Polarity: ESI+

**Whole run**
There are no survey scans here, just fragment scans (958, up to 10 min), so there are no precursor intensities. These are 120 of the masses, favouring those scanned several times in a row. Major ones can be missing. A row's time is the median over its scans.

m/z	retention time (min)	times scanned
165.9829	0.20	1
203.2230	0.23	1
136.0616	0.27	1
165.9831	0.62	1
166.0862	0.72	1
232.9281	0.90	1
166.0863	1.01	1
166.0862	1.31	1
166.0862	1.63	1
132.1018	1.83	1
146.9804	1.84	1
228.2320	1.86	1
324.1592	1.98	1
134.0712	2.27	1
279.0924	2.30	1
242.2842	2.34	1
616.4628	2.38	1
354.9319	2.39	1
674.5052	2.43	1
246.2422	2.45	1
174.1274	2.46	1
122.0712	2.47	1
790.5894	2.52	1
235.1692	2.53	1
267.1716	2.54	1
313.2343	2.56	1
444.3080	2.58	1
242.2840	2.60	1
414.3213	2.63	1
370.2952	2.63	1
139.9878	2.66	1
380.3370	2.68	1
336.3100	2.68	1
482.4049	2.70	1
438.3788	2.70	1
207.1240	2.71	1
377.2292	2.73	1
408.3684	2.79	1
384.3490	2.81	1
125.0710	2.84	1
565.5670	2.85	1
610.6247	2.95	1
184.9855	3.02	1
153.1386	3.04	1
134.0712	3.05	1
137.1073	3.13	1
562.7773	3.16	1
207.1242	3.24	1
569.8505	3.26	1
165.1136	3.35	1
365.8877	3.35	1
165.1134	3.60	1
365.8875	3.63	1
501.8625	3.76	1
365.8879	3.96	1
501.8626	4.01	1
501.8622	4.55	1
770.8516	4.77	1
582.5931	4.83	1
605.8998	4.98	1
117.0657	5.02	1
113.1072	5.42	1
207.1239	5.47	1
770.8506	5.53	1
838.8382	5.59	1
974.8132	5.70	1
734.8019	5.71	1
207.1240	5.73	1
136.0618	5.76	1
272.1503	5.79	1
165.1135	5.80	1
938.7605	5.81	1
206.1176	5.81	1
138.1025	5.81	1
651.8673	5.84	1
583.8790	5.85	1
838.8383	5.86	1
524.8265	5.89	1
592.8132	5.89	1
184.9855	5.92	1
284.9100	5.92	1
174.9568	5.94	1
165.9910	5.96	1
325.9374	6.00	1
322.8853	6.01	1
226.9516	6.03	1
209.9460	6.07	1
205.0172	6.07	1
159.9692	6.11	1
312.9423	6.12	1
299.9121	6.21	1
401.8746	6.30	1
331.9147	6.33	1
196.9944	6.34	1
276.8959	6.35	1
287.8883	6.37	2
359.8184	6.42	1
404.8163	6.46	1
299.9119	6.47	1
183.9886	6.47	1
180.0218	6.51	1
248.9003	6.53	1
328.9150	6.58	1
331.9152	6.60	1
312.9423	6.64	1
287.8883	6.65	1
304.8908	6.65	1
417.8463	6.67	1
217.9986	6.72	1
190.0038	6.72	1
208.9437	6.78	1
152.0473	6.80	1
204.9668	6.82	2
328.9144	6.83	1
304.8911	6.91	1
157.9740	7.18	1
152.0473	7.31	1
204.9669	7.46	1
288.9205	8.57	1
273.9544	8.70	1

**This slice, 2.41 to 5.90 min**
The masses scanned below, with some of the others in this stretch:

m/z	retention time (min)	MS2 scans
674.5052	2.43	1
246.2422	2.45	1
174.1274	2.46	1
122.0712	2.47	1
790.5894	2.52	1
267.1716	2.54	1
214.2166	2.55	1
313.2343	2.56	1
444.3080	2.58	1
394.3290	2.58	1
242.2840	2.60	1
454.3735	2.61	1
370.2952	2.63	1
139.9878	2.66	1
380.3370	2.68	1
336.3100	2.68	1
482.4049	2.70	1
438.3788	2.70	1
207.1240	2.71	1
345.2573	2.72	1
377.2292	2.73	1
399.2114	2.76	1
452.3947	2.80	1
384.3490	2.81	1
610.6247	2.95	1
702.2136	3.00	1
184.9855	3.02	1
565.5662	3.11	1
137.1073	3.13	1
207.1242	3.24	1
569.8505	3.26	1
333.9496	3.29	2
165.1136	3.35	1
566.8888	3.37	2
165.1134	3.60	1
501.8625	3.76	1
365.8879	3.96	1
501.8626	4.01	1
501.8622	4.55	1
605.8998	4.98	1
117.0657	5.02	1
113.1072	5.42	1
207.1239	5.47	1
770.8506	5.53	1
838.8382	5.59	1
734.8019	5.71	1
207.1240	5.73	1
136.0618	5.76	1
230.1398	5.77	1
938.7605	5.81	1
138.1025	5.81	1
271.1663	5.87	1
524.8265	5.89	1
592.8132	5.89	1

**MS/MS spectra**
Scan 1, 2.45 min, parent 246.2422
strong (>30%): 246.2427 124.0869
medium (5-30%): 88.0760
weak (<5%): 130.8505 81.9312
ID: Tentative composition C14H32NO2+.

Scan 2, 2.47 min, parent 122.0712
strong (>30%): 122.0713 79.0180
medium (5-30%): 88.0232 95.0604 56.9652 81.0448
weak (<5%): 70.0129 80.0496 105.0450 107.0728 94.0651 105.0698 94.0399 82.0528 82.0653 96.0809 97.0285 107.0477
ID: Tentative composition C6H8N3+. May be an in-source fragment.

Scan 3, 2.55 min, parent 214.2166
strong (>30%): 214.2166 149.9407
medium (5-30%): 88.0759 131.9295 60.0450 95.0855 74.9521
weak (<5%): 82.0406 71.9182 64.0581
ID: C13H28NO+; most likely C13H27NO as [M+H]+. No structure assigned.

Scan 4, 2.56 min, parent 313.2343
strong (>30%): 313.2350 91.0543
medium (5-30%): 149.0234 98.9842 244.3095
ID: Tentatively 2-[2-(2-decoxyethoxy)ethoxy]ethanol, CCCCCCCCCCOCCOCCOCCO or a related isomer (C16H34O4, [M+Na]+). Class: Organooxygen compounds. Another ion of the same compound would help confirm this.
Peak assignments:
- 313.2350 precursor
- 91.0543 C7H7+

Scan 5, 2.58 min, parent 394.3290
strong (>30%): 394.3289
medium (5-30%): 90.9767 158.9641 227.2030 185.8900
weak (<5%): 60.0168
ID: The ion is C22H45NNaO3+. Another ion of the same compound would help confirm this.

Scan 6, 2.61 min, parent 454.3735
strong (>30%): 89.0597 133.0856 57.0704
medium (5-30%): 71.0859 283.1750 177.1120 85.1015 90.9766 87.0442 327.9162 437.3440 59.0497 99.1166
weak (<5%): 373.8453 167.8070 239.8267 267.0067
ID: Tentatively CCCCCCCCCCCOCCOCCOCCOCCOCCOCCO or a related isomer (C23H48O7, [M+NH4]+). Class: Organooxygen compounds.
Peak assignments:
- 283.1750 C12H27O7+
- 177.1120 C8H17O4+
- 133.0856 C6H13O3+
- 99.1166 C7H15+
- 89.0597 C4H9O2+
- 87.0442 C4H7O2+
- 85.1015 C6H13+
- 71.0859 C5H11+
- 59.0497 C3H7O+
- 57.0704 C4H9+

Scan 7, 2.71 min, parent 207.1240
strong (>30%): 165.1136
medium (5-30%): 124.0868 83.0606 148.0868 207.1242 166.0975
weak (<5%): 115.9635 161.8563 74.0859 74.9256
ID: C10H15N4O+; most likely C10H14N4O as [M+H]+. No structure assigned.
Peak assignments:
- 207.1242 precursor
- 166.0975 C8H12N3O+ (C2H3N lost)
- 165.1136 C8H13N4+ (C2H2O lost)
- 148.0868 C8H10N3+ (C2H5NO lost)
- 124.0868 C6H10N3+ (C4H5NO lost)
- 83.0606 C4H7N2+

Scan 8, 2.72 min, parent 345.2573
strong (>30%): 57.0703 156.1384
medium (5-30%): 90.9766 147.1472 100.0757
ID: C17H34N3O4+; most likely C17H33N3O4 as [M+H]+. No structure assigned. The selected precursor is its M+1 isotope peak.

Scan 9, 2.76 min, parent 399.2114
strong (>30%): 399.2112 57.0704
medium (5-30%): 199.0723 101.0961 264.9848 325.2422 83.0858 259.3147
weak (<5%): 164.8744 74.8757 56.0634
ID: No confident match or formula.

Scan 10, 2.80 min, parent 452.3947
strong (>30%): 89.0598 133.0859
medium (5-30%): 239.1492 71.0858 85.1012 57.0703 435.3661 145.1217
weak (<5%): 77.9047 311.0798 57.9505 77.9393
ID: Tentatively CCCCCCCCCCCCCCOCCOCCOCCOCCOCCO or a related isomer (C24H50O6, [M+NH4]+). Class: Organooxygen compounds.
Candidates for C24H50O6 [M+NH4]+, with the chance of each:
- 0.33 CCCCCCCCCCCCCCOCCOCCOCCOCCOCCO
- 0.67 other
Peak assignments:
- 239.1492 C10H23O6+
- 145.1217 C8H17O2+
- 85.1012 C6H13+
- 71.0858 C5H11+
- 57.0703 C4H9+

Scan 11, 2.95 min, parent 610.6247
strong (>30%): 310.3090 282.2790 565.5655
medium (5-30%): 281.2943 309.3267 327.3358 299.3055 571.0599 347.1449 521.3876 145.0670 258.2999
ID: Tentative composition C38H80N3O2+. Another ion of the same compound would help confirm this.
Peak assignments:
- 565.5655 C36H73N2O2+ (C2H7N lost)
- 327.3358 C20H43N2O+
- 309.3267 C20H41N2+
- 299.3055 C18H39N2O+
- 282.2790 C18H36NO+
- 281.2943 C18H37N2+

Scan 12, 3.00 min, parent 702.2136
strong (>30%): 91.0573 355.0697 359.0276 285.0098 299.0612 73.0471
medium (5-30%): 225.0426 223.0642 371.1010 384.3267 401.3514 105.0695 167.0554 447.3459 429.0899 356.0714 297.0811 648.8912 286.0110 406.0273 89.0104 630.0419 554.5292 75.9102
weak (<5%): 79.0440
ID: Likely siloxane background ion.

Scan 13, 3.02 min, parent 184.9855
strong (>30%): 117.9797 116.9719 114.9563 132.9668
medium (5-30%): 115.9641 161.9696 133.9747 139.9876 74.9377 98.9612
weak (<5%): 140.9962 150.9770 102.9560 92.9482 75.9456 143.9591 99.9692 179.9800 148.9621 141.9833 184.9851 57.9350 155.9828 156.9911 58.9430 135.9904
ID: Likely inorganic or metal-containing ion.

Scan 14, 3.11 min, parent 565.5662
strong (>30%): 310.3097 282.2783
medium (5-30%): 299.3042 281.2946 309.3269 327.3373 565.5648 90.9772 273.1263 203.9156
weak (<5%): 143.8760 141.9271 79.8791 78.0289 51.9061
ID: Tentatively N-[2-(hexadecanoylamino)ethyl]octadecanamide, CCCCCCCCCCCCCCCCCC(=O)NCCNC(=O)CCCCCCCCCCCCCCC or a related isomer (C36H72N2O2, [M+H]+). Class: Fatty Acyls.
Peak assignments:
- 565.5648 precursor
- 327.3373 C20H43N2O+
- 310.3097 C20H40NO+
- 309.3269 C20H41N2+
- 282.2783 C18H36NO+
- 281.2946 C18H37N2+

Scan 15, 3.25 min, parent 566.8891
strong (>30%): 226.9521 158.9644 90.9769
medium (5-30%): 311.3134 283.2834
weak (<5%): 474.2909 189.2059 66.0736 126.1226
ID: Likely salt cluster ion.

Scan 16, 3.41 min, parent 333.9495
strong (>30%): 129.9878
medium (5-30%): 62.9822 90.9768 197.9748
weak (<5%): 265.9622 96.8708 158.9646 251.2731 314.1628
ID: Likely inorganic or metal-containing ion.

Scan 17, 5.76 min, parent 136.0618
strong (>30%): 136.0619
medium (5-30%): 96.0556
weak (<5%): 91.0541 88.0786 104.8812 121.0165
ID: The ion is C5H6N5+.
Peak assignments:
- 136.0619 precursor
- 96.0556 C4H6N3+ (CN2 lost)

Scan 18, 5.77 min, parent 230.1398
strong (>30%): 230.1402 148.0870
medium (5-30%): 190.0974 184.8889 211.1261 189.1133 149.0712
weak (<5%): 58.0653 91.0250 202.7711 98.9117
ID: C12H16N5+; most likely C12H15N5 as [M+H]+. No structure assigned.
Peak assignments:
- 230.1402 precursor
- 189.1133 C10H13N4+ (C2H3N lost)
- 148.0870 C8H10N3+ (C4H6N2 lost)
- 58.0653 C3H8N+

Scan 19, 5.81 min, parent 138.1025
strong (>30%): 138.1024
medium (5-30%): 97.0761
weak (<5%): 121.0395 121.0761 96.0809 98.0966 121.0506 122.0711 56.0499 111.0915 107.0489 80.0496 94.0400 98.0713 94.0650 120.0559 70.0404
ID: The ion is C7H12N3+. Class: Diazines.
Peak assignments:
- 138.1024 precursor
- 122.0711 C6H8N3+ (CH4 lost)
- 121.0761 C7H9N2+ (NH3 lost)
- 111.0915 C6H11N2+ (HCN lost)
- 98.0966 C6H12N+ (CN2 lost)
- 98.0713 C4H8N3+ (C3H4 lost)
- 97.0761 C5H9N2+ (C2H3N lost)
- 96.0809 C6H10N+ (CH2N2 lost)
- 94.0650 C6H8N+ (CH4N2 lost)
- 94.0400 C4H4N3+ (C3H8 lost)
- 80.0496 C5H6N+ (C2H6N2 lost)
- 56.0499 C3H6N+ (C4H6N2 lost)

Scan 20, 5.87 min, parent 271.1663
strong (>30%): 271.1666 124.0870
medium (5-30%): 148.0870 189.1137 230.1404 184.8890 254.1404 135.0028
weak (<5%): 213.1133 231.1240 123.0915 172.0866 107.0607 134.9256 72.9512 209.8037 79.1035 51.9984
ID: Tentative composition C14H19N6+.
Peak assignments:
- 271.1666 precursor
- 254.1404 C14H16N5+ (NH3 lost)
- 230.1404 C12H16N5+ (C2H3N lost)
- 213.1133 C12H13N4+ (C2H6N2 lost)
- 189.1137 C10H13N4+ (C4H6N2 lost)
- 172.0866 C10H10N3+ (C4H9N3 lost)
- 148.0870 C8H10N3+
- 124.0870 C6H10N3+
- 123.0915 C7H11N2+
- 107.0607 C6H7N2+

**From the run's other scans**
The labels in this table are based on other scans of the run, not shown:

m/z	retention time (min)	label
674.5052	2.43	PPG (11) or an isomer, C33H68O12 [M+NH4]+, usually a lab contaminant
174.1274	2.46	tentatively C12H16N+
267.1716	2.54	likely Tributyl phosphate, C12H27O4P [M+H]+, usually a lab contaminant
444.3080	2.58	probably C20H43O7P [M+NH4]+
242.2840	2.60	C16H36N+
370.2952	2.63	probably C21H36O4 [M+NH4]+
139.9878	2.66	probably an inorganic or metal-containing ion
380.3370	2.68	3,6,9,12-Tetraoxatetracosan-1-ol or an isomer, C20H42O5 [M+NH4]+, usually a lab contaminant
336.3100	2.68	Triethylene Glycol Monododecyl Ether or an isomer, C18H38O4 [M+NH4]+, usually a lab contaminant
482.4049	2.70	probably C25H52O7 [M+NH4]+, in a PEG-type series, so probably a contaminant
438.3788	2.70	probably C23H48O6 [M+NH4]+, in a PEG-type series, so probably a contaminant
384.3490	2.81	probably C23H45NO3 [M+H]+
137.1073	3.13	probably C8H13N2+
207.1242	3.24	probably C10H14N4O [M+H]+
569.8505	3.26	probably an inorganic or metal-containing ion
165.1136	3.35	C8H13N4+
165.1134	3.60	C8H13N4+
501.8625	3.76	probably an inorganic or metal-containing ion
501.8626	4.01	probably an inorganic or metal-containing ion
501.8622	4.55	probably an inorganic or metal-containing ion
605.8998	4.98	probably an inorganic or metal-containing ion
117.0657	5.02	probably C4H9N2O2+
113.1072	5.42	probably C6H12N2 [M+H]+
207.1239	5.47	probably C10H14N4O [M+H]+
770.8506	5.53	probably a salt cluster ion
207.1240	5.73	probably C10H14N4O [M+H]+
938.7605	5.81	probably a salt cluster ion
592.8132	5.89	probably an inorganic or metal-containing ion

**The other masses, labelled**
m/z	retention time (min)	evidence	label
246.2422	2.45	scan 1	tentatively C14H32NO2+
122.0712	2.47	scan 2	tentatively C6H8N3+
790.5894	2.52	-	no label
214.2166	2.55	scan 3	probably C13H27NO [M+H]+
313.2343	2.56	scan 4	tentatively 2-[2-(2-decoxyethoxy)ethoxy]ethanol or an isomer, C16H34O4 [M+Na]+, usually a lab contaminant
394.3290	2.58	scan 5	probably C22H45NNaO3+
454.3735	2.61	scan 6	tentatively CCCCCCCCCCCOCCOCCOCCOCCOCCOCCO or an isomer, C23H48O7 [M+NH4]+, usually a lab contaminant
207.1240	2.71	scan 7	probably C10H14N4O [M+H]+
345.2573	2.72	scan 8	perhaps an isotope peak of C17H34N3O4+
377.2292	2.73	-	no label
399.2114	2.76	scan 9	no label
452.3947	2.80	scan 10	tentatively CCCCCCCCCCCCCCOCCOCCOCCOCCOCCO or an isomer, C24H50O6 [M+NH4]+, usually a lab contaminant
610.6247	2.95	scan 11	tentatively C38H80N3O2+
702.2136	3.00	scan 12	probably a siloxane background ion
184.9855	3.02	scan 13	probably an inorganic or metal-containing ion
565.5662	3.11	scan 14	tentatively N-[2-(hexadecanoylamino)ethyl]octadecanamide or an isomer, C36H72N2O2 [M+H]+, usually a lab contaminant
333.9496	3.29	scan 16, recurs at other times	probably an inorganic or metal-containing ion (perhaps background, or a peak's tail)
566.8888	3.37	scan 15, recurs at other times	probably a salt cluster ion (perhaps background, or a peak's tail)
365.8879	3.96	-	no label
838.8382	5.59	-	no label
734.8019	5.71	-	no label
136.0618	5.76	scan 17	C5H6N5+
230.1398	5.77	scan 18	probably C12H15N5 [M+H]+
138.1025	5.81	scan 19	C7H12N3+
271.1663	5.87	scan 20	tentatively C14H19N6+
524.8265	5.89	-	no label